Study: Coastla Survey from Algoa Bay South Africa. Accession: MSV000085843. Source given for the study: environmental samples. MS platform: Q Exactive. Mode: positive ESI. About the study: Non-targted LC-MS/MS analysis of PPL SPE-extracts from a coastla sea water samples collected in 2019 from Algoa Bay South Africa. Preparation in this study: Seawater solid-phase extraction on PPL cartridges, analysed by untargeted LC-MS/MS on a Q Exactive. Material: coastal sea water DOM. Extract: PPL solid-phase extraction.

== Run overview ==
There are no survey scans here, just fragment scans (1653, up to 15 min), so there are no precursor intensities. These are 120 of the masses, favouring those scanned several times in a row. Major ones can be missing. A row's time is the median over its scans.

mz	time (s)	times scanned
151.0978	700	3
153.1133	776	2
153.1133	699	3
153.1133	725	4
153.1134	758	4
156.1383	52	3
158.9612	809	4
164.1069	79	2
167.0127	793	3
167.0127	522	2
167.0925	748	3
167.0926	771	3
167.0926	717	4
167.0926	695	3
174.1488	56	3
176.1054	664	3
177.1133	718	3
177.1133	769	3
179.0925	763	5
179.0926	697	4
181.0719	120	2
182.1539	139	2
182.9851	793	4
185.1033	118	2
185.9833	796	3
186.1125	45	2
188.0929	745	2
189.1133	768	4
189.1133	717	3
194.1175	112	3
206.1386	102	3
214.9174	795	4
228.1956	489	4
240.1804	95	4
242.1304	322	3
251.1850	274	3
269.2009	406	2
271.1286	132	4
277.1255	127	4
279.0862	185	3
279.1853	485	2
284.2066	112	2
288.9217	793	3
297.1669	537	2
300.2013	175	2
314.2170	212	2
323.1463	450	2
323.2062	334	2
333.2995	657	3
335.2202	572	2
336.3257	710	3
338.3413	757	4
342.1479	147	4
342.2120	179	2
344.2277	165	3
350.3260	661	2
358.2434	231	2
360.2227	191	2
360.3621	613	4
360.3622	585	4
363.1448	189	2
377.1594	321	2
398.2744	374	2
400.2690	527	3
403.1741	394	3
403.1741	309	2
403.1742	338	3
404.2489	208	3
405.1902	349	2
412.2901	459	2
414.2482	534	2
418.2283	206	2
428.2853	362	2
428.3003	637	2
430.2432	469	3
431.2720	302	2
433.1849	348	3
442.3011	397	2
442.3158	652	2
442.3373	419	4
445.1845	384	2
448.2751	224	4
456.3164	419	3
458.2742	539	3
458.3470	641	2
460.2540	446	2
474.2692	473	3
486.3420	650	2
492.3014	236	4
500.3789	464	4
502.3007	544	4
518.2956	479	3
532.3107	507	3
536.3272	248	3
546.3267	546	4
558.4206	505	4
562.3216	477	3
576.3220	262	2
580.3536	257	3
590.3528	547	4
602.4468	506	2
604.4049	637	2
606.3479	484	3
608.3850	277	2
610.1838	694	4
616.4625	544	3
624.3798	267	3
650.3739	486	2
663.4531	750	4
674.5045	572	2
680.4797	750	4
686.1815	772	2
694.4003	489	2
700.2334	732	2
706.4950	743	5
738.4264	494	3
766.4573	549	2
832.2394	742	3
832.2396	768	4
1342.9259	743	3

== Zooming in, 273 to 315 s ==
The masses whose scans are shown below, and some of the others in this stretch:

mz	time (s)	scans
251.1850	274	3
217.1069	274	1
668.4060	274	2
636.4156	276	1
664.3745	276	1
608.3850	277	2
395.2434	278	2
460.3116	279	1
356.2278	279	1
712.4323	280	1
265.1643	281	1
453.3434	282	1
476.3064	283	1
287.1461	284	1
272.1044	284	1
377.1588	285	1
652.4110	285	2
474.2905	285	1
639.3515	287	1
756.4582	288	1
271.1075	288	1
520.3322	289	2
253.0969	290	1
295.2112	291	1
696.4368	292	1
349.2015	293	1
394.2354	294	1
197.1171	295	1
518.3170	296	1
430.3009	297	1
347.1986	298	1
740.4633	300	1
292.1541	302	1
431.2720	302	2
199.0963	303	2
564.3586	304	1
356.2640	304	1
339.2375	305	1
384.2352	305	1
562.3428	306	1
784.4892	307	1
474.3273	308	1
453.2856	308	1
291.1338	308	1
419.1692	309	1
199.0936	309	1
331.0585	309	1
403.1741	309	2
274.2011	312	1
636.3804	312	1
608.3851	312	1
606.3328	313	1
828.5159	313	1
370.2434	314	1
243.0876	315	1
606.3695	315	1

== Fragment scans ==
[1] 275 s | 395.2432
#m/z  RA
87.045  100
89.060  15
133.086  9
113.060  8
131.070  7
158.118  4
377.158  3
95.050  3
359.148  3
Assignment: Formula candidates: C22H35O6+, score 0.35. Low-mass fragments fit 133.086 C6H13O3+, 131.070 C6H11O3+, 113.060 C6H9O2+, 89.060 C4H9O2+, 87.045 C4H7O2+. Possible markers: 89.060 (polyethylene glycol unit).

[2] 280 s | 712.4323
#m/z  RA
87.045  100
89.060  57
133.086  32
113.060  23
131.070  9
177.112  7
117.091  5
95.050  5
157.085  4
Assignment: Low-mass fragments fit 133.086 C6H13O3+, 131.070 C6H11O3+, 117.091 C6H13O2+, 113.060 C6H9O2+, 95.050 C6H7O+, 89.060 C4H9O2+, 87.045 C4H7O2+. Possible markers: 133.086 (polyethylene glycol unit), 89.060 (polyethylene glycol unit).

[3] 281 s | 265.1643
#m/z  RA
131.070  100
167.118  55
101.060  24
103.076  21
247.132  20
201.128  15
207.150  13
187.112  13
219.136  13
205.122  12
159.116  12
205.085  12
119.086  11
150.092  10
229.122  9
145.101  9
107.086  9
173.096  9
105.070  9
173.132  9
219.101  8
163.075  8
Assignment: C12H25O6+; most likely C12H24O6 as [M+H]+. No structure assigned.

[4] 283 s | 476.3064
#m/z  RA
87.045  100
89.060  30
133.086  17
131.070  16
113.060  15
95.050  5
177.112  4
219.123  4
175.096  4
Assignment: Tentatively decaethylene glycol, OCCOCCOCCOCCOCCOCCOCCOCCOCCOCCO (C20H42O11, [M+NH4]+). Estimated probability 0.56.
Candidates for C20H42O11 [M+NH4]+, with the chance of each: decaethylene glycol, OCCOCCOCCOCCOCCOCCOCCOCCOCCOCCO 56% | COC(COCCOCCOCCOCCOCCOCCOCCOCCO)OC 3% | not listed 41%
Peak formulas, by exact mass: m/z 87.045 C4H7O2+ | m/z 89.060 C4H9O2+ | m/z 95.050 C6H7O+ | m/z 113.060 C6H9O2+ | m/z 131.070 C6H11O3+ | m/z 133.086 C6H13O3+ | m/z 175.096 C8H15O4+ | m/z 177.112 C8H17O4+ | m/z 219.123 C10H19O5+

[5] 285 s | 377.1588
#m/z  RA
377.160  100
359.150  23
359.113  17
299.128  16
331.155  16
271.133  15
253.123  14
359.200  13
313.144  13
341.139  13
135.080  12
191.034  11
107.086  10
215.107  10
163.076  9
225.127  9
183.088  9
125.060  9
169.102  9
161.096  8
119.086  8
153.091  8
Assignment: Likely Ailanthone, C=C1C(O)C2(O)OCC34C(CC5C(C)=CC(=O)C(O)C5(C)C23)OC(=O)CC14 or a close isomer (C20H24O7, [M+H]+). Estimated probability 0.80.
Candidates for C20H24O7 [M+H]+, with the chance of each: Ailanthone, C=C1C(O)C2(O)OCC34C(CC5C(C)=CC(=O)C(O)C5(C)C23)OC(=O)CC14 43% | Shinjudilactone, CC1=CC(=O)C(O)C2(C)C1CC1OC(=O)CC3C(C)C4(O)C(=O)OCC13C42 8% | CC1C(=O)OC2CC34C5CC(C(C)(C)C)C36CC(=O)OC6OC4(C(=O)O5)C21 4% | not listed 45%
Peak formulas, by exact mass: m/z 107.086 C8H11+ | m/z 119.086 C9H11+ | m/z 125.060 C7H9O2+ | m/z 135.080 C9H11O+ | m/z 153.091 C9H13O2+ | m/z 161.096 C11H13O+ | m/z 163.076 C10H11O2+ | m/z 169.102 C13H13+ | m/z 191.034 C10H7O4+ loss of C10H18O3 | m/z 215.107 C14H15O2+ loss of C6H10O5 | m/z 225.127 C16H17O+ loss of C4H8O6 | m/z 253.123 C17H17O2+ loss of C3H8O5 | m/z 271.133 C17H19O3+ loss of C3H6O4 | m/z 299.128 C18H19O4+ loss of C2H6O3 | m/z 313.144 C19H21O4+ loss of CH2O2 + H2O | m/z 331.155 C19H23O5+ loss of CH2O2 | m/z 341.139 C20H21O5+ loss of 2 H2O | m/z 359.150 C20H23O6+ loss of H2O | m/z 377.160 C20H25O7+ precursor

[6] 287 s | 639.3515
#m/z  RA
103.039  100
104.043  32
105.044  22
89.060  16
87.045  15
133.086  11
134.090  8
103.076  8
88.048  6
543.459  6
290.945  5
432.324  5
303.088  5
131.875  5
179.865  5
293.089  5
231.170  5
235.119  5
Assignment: Low-mass fragments fit 103.076 C5H11O2+, 103.039 C4H7O3+, 89.060 C4H9O2+, 87.045 C4H7O2+. Possible markers: 89.060 (polyethylene glycol unit).

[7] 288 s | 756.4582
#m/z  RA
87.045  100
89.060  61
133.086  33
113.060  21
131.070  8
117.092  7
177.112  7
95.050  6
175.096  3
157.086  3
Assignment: Low-mass fragments fit 133.086 C6H13O3+, 131.070 C6H11O3+, 117.092 C6H13O2+, 113.060 C6H9O2+, 95.050 C6H7O+, 89.060 C4H9O2+, 87.045 C4H7O2+. Possible markers: 133.086 (polyethylene glycol unit), 89.060 (polyethylene glycol unit).

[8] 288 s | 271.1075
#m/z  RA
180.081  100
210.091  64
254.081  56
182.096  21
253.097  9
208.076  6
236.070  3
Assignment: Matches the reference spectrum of 10,11-Dihydro-10,11-dihydroxycarbamazepine. Formula C15H14N2O3, ion [M+H]+, structure NC(=O)N1c2ccccc2C(O)C(O)c2ccccc21.
Peak formulas, by exact mass: m/z 180.081 C13H10N+ loss of C2H5NO3 | m/z 182.096 C13H12N+ loss of C2H3NO3 | m/z 208.076 C14H10NO+ loss of CH5NO2 | m/z 210.091 C14H12NO+ loss of CH3NO2 | m/z 253.097 C15H13N2O2+ loss of H2O | m/z 254.081 C15H12NO3+ loss of NH3

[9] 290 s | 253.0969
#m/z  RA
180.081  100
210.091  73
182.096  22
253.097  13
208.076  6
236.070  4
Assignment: Comes out with scan 8, and together they fit one molecule, C15H14N2O3, as [M+H]+ there and [M+H-H2O]+ here. Without that clue: Tentatively Oxcarbazepine, NC(=O)N1c2ccccc2CC(=O)c2ccccc21 (C15H12N2O2, [M+H]+). Estimated probability 0.61.
Candidates for C15H12N2O2 [M+H]+, with the chance of each: Oxcarbazepine, NC(=O)N1c2ccccc2CC(=O)c2ccccc21 61% | Carbamazepine-10,11-epoxide, NC(=O)N1c2ccccc2C2OC2c2ccccc21 19% | not listed 20%
Peak formulas, by exact mass: m/z 180.081 C13H10N+ loss of C2H3NO2 | m/z 182.096 C13H12N+ loss of C2HNO2 | m/z 208.076 C14H10NO+ loss of CH3NO | m/z 210.091 C14H12NO+ loss of HNCO | m/z 236.070 C15H10NO2+ loss of NH3 | m/z 253.097 C15H13N2O2+ precursor

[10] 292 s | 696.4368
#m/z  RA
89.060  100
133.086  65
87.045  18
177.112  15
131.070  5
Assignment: Likely HO-PEG15-OH, OCCOCCOCCOCCOCCOCCOCCOCCOCCOCCOCCOCCOCCOCCOCCO (C30H62O16, [M+NH4]+). Estimated probability 0.89.
Candidates for C30H62O16 [M+NH4]+, with the chance of each: HO-PEG15-OH, OCCOCCOCCOCCOCCOCCOCCOCCOCCOCCOCCOCCOCCOCCOCCO 89% | not listed 11%
Peak formulas, by exact mass: m/z 87.045 C4H7O2+ | m/z 89.060 C4H9O2+ | m/z 131.070 C6H11O3+ | m/z 133.086 C6H13O3+ | m/z 177.112 C8H17O4+

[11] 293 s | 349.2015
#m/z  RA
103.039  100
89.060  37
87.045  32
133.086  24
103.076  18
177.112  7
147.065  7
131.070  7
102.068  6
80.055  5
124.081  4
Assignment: Tentative composition C20H29O5+. This scan alone may not settle the call. Estimated probability 0.73.
Peak formulas, by exact mass: m/z 87.045 C4H7O2+ | m/z 103.039 C4H7O3+ | m/z 103.076 C5H11O2+ | m/z 131.070 C6H11O3+ | m/z 147.065 C6H11O4+

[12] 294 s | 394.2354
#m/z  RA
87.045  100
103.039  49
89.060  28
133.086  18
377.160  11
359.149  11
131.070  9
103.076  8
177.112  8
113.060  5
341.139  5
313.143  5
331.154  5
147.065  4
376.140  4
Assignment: Formula candidates: C18H37NO6P+, score 0.17. Low-mass fragments fit 133.086 C6H13O3+, 131.070 C6H11O3+, 113.060 C6H9O2+, 103.076 C5H11O2+, 103.039 C4H7O3+, 89.060 C4H9O2+, 87.045 C4H7O2+. Possible markers: 133.086 (polyethylene glycol unit), 89.060 (polyethylene glycol unit).

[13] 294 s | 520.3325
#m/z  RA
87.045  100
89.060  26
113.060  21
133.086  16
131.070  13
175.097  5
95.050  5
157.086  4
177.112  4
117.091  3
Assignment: Tentatively undecaethylene glycol, OCCOCCOCCOCCOCCOCCOCCOCCOCCOCCOCCO (C22H46O12, [M+NH4]+). Estimated probability 0.55.
Candidates for C22H46O12 [M+NH4]+, with the chance of each: undecaethylene glycol, OCCOCCOCCOCCOCCOCCOCCOCCOCCOCCOCCO 55% | not listed 45%
Peak formulas, by exact mass: m/z 87.045 C4H7O2+ | m/z 89.060 C4H9O2+ | m/z 95.050 C6H7O+ | m/z 113.060 C6H9O2+ | m/z 131.070 C6H11O3+ | m/z 133.086 C6H13O3+ | m/z 157.086 C8H13O3+ | m/z 175.097 C8H15O4+

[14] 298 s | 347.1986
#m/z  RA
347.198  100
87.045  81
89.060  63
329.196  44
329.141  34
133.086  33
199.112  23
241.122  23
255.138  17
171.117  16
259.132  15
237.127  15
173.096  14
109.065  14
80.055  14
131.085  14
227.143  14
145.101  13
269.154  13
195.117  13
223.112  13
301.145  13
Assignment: Low-mass fragments fit 173.096 C12H13O+, 171.117 C13H15+, 145.101 C11H13+, 133.086 C6H13O3+, 131.085 C10H11+, 109.065 C7H9O+, 89.060 C4H9O2+, 87.045 C4H7O2+. Possible markers: 133.086 (polyethylene glycol unit), 89.060 (polyethylene glycol unit).

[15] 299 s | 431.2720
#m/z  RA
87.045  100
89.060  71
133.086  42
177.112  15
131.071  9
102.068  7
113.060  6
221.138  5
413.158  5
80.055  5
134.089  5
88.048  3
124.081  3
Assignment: Low-mass fragments fit 133.086 C6H13O3+, 131.071 C6H11O3+, 113.060 C6H9O2+, 89.060 C4H9O2+, 87.045 C4H7O2+. Possible markers: 133.086 (polyethylene glycol unit), 89.060 (polyethylene glycol unit).

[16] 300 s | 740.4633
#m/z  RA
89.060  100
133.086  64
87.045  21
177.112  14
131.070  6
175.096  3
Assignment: Likely HO-PEG16-OH, OCCOCCOCCOCCOCCOCCOCCOCCOCCOCCOCCOCCOCCOCCOCCOCCO (C32H66O17, [M+NH4]+). Estimated probability 0.84.
Candidates for C32H66O17 [M+NH4]+, with the chance of each: HO-PEG16-OH, OCCOCCOCCOCCOCCOCCOCCOCCOCCOCCOCCOCCOCCOCCOCCOCCO 84% | not listed 16%
Peak formulas, by exact mass: m/z 87.045 C4H7O2+ | m/z 89.060 C4H9O2+ | m/z 131.070 C6H11O3+ | m/z 133.086 C6H13O3+ | m/z 177.112 C8H17O4+

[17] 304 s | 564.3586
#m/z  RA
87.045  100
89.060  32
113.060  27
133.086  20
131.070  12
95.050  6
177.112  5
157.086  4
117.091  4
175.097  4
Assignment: Likely dodecaethylene glycol, OCCOCCOCCOCCOCCOCCOCCOCCOCCOCCOCCOCCO (C24H50O13, [M+NH4]+). Estimated probability 0.86.
Candidates for C24H50O13 [M+NH4]+, with the chance of each: dodecaethylene glycol, OCCOCCOCCOCCOCCOCCOCCOCCOCCOCCOCCOCCO 86% | not listed 14%
Peak formulas, by exact mass: m/z 87.045 C4H7O2+ | m/z 89.060 C4H9O2+ | m/z 95.050 C6H7O+ | m/z 113.060 C6H9O2+ | m/z 131.070 C6H11O3+ | m/z 133.086 C6H13O3+ | m/z 157.086 C8H13O3+ | m/z 177.112 C8H17O4+

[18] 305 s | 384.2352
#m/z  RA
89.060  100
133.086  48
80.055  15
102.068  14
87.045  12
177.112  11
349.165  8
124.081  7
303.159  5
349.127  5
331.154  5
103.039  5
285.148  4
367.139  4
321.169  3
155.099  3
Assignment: Low-mass fragments fit 133.086 C6H13O3+, 89.060 C4H9O2+, 87.045 C4H7O2+. Possible markers: 133.086 (polyethylene glycol unit), 89.060 (polyethylene glycol unit).

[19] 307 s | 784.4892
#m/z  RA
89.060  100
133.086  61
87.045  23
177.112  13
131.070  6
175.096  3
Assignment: Likely HO-PEG17-OH, OCCOCCOCCOCCOCCOCCOCCOCCOCCOCCOCCOCCOCCOCCOCCOCCOCCO (C34H70O18, [M+NH4]+). Estimated probability 0.87.
Candidates for C34H70O18 [M+NH4]+, with the chance of each: HO-PEG17-OH, OCCOCCOCCOCCOCCOCCOCCOCCOCCOCCOCCOCCOCCOCCOCCOCCOCCO 87% | not listed 13%
Peak formulas, by exact mass: m/z 87.045 C4H7O2+ | m/z 89.060 C4H9O2+ | m/z 131.070 C6H11O3+ | m/z 133.086 C6H13O3+ | m/z 177.112 C8H17O4+

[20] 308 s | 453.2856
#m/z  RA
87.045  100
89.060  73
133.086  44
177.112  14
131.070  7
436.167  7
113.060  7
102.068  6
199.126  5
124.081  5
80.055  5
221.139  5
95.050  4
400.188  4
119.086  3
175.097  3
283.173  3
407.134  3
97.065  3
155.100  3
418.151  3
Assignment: Formula candidates: C25H41O7+, score 0.15. Low-mass fragments fit 133.086 C6H13O3+, 131.070 C6H11O3+, 113.060 C6H9O2+, 89.060 C4H9O2+, 87.045 C4H7O2+. Possible markers: 133.086 (polyethylene glycol unit), 89.060 (polyethylene glycol unit).

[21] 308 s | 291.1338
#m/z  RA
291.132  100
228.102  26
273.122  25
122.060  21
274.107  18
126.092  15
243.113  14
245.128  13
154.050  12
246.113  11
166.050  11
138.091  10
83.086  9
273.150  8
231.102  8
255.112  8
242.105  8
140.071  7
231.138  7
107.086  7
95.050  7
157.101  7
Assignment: Mass differences fit NH3 to 274.107, 2 H2O to 255.112, CH3NO to 246.113, CH2O2 to 245.128. Low-mass fragments fit 154.050 C7H8NO3+, 140.071 C7H10NO2+, 138.091 C8H12NO+, 126.092 C7H12NO+, 122.060 C7H8NO+, 107.086 C8H11+, 95.050 C6H7O+, 83.086 C6H11+.

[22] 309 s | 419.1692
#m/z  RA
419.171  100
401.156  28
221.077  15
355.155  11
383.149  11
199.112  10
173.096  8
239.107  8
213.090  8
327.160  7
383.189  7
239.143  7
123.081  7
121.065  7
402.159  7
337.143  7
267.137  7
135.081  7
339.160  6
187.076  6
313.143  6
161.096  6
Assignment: Mass differences fit 2 H2O to 383.149, CH2O2 + H2O to 355.155, C6H12O6 to 239.107. Low-mass fragments fit 161.096 C11H13O+, 135.081 C9H11O+, 123.081 C8H11O+, 121.065 C8H9O+.

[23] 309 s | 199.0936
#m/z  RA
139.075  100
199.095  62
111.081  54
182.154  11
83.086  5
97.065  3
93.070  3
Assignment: Formula candidates: C8H16NaO4+, score 0.10.

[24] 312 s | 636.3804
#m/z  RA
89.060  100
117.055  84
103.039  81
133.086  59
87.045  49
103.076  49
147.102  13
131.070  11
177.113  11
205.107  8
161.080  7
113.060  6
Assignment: Tentatively COC(=O)COCCOCCOCCOCCOCCOCCOCCOCCOCCOCCOCCOCCO (C27H54O15, [M+NH4]+). Estimated probability 0.68.
Candidates for C27H54O15 [M+NH4]+, with the chance of each: COC(=O)COCCOCCOCCOCCOCCOCCOCCOCCOCCOCCOCCOCCO 68% | O=C(O)CCOCCOCCOCCOCCOCCOCCOCCOCCOCCOCCOCCOCCO 6% | not listed 26%
Peak formulas, by exact mass: m/z 87.045 C4H7O2+ | m/z 89.060 C4H9O2+ | m/z 103.039 C4H7O3+ | m/z 103.076 C5H11O2+ | m/z 113.060 C6H9O2+ | m/z 117.055 C5H9O3+ | m/z 131.070 C6H11O3+ | m/z 133.086 C6H13O3+ | m/z 147.102 C7H15O3+ | m/z 161.080 C7H13O4+ | m/z 177.113 C8H17O4+ | m/z 205.107 C9H17O5+

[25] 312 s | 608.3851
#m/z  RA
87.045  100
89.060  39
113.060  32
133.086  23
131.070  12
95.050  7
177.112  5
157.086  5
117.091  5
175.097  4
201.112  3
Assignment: Likely HO-PEG13-OH, OCCOCCOCCOCCOCCOCCOCCOCCOCCOCCOCCOCCOCCO (C26H54O14, [M+NH4]+). Estimated probability 0.79.
Candidates for C26H54O14 [M+NH4]+, with the chance of each: HO-PEG13-OH, OCCOCCOCCOCCOCCOCCOCCOCCOCCOCCOCCOCCOCCO 79% | not listed 21%
Peak formulas, by exact mass: m/z 87.045 C4H7O2+ | m/z 89.060 C4H9O2+ | m/z 95.050 C6H7O+ | m/z 113.060 C6H9O2+ | m/z 117.091 C6H13O2+ | m/z 131.070 C6H11O3+ | m/z 133.086 C6H13O3+ | m/z 157.086 C8H13O3+ | m/z 177.112 C8H17O4+

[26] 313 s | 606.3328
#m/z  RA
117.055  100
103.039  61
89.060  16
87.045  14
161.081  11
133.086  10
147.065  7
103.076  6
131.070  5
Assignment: Likely COC(=O)COCCOCCOCCOCCOCCOCCOCCOCCOCCOCCOCC(=O)O (C25H48O15, [M+NH4]+). Estimated probability 0.71. Likely class: Carboxylic acids and derivatives.
Candidates for C25H48O15 [M+NH4]+, with the chance of each: COC(=O)COCCOCCOCCOCCOCCOCCOCCOCCOCCOCCOCC(=O)O 71% | not listed 29%
Peak formulas, by exact mass: m/z 87.045 C4H7O2+ | m/z 89.060 C4H9O2+ | m/z 103.039 C4H7O3+ | m/z 103.076 C5H11O2+ | m/z 117.055 C5H9O3+ | m/z 131.070 C6H11O3+ | m/z 133.086 C6H13O3+ | m/z 147.065 C6H11O4+ | m/z 161.081 C7H13O4+

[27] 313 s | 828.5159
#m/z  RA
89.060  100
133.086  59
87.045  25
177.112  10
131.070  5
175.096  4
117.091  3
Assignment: Likely OCCOCCOCCOCCOCCOCCOCCOCCOCCOCCOCCOCCOCCOCCOCCOCCOCCOCCO (C36H74O19, [M+NH4]+). Estimated probability 0.70.
Candidates for C36H74O19 [M+NH4]+, with the chance of each: OCCOCCOCCOCCOCCOCCOCCOCCOCCOCCOCCOCCOCCOCCOCCOCCOCCOCCO 70% | not listed 30%
Peak formulas, by exact mass: m/z 87.045 C4H7O2+ | m/z 89.060 C4H9O2+ | m/z 131.070 C6H11O3+ | m/z 133.086 C6H13O3+ | m/z 177.112 C8H17O4+

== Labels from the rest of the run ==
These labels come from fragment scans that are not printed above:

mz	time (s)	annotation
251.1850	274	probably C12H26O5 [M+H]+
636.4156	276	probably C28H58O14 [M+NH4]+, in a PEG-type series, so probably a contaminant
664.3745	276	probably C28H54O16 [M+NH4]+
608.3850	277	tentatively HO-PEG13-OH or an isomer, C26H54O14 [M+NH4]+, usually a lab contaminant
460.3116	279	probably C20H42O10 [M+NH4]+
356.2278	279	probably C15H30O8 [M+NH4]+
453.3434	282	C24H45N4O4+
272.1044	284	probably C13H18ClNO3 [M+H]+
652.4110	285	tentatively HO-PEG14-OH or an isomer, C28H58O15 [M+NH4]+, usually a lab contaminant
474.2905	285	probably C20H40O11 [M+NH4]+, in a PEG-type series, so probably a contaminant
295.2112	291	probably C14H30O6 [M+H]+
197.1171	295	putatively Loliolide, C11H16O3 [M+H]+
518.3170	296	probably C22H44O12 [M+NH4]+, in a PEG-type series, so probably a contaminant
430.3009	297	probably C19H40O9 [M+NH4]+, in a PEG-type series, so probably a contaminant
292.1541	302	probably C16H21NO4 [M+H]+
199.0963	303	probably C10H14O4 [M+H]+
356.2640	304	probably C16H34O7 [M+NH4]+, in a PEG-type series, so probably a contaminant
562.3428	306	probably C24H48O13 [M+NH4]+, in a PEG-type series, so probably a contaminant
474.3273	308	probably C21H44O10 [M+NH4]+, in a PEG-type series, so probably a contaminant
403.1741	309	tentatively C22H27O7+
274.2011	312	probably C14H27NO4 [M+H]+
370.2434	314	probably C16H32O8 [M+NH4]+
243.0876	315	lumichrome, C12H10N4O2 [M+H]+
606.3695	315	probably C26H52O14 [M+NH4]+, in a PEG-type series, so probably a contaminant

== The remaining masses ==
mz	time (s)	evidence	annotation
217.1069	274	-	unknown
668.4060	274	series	probably a PEG-type polymer or detergent, in a series 44.026 Da apart in neutral mass
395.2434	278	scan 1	unknown
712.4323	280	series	probably a PEG-type polymer or detergent, in a series 44.026 Da apart in neutral mass
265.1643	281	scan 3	probably C12H24O6 [M+H]+
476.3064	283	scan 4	tentatively decaethylene glycol, C20H42O11 [M+NH4]+, usually a lab contaminant
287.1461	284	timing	probably [M+Na]+ of the molecule that gives 265.1643 (C12H24O6)
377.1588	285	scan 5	likely Ailanthone or an isomer, C20H24O7 [M+H]+
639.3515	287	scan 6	unknown
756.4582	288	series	probably a PEG-type polymer or detergent, in a series 44.026 Da apart in neutral mass
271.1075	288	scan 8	putatively 10,11-Dihydro-10,11-dihydroxycarbamazepine, C15H14N2O3 [M+H]+
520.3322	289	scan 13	tentatively undecaethylene glycol, C22H46O12 [M+NH4]+, usually a lab contaminant
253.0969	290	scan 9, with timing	tentatively Oxcarbazepine, C15H12N2O2 [M+H]+, though it may just be [M+H-H2O]+ of the molecule that gives 271.1075 (putatively 10,11-Dihydro-10,11-dihydroxycarbamazepine)
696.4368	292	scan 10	likely HO-PEG15-OH, C30H62O16 [M+NH4]+, usually a lab contaminant
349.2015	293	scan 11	tentatively C20H29O5+
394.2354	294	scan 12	unknown
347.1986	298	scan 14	unknown
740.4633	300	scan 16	likely HO-PEG16-OH, C32H66O17 [M+NH4]+, usually a lab contaminant
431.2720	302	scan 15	unknown
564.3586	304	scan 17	likely dodecaethylene glycol, C24H50O13 [M+NH4]+, usually a lab contaminant
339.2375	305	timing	probably [M+H]+ of the molecule that gives 356.2640 (C16H34O7), in a PEG-type series, so probably a contaminant
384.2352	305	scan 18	unknown
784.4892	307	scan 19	likely HO-PEG17-OH, C34H70O18 [M+NH4]+, usually a lab contaminant
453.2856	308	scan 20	unknown
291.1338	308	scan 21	unknown
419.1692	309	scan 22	unknown
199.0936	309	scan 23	unknown
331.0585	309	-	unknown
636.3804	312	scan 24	tentatively COC(=O)COCCOCCOCCOCCOCCOCCOCCOCCOCCOCCOCCOCCO, C27H54O15 [M+NH4]+, usually a lab contaminant
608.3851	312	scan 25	likely HO-PEG13-OH, C26H54O14 [M+NH4]+, usually a lab contaminant
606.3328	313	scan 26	likely COC(=O)COCCOCCOCCOCCOCCOCCOCCOCCOCCOCCOCC(=O)O, C25H48O15 [M+NH4]+, usually a lab contaminant
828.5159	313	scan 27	likely OCCOCCOCCOCCOCCOCCOCCOCCOCCOCCOCCOCCOCCOCCOCCOCCOCCOCCO, C36H74O19 [M+NH4]+, usually a lab contaminant

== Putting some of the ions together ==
- At 281 s, 2 masses probably come from one molecule, C12H24O6: 265.1643 [M+H]+ and 287.1461 [M+Na]+.
- At 304 s, 2 masses probably come from one molecule, C16H34O7, in a PEG-type series, so probably a contaminant: 356.2640 [M+NH4]+ and 339.2375 [M+H]+.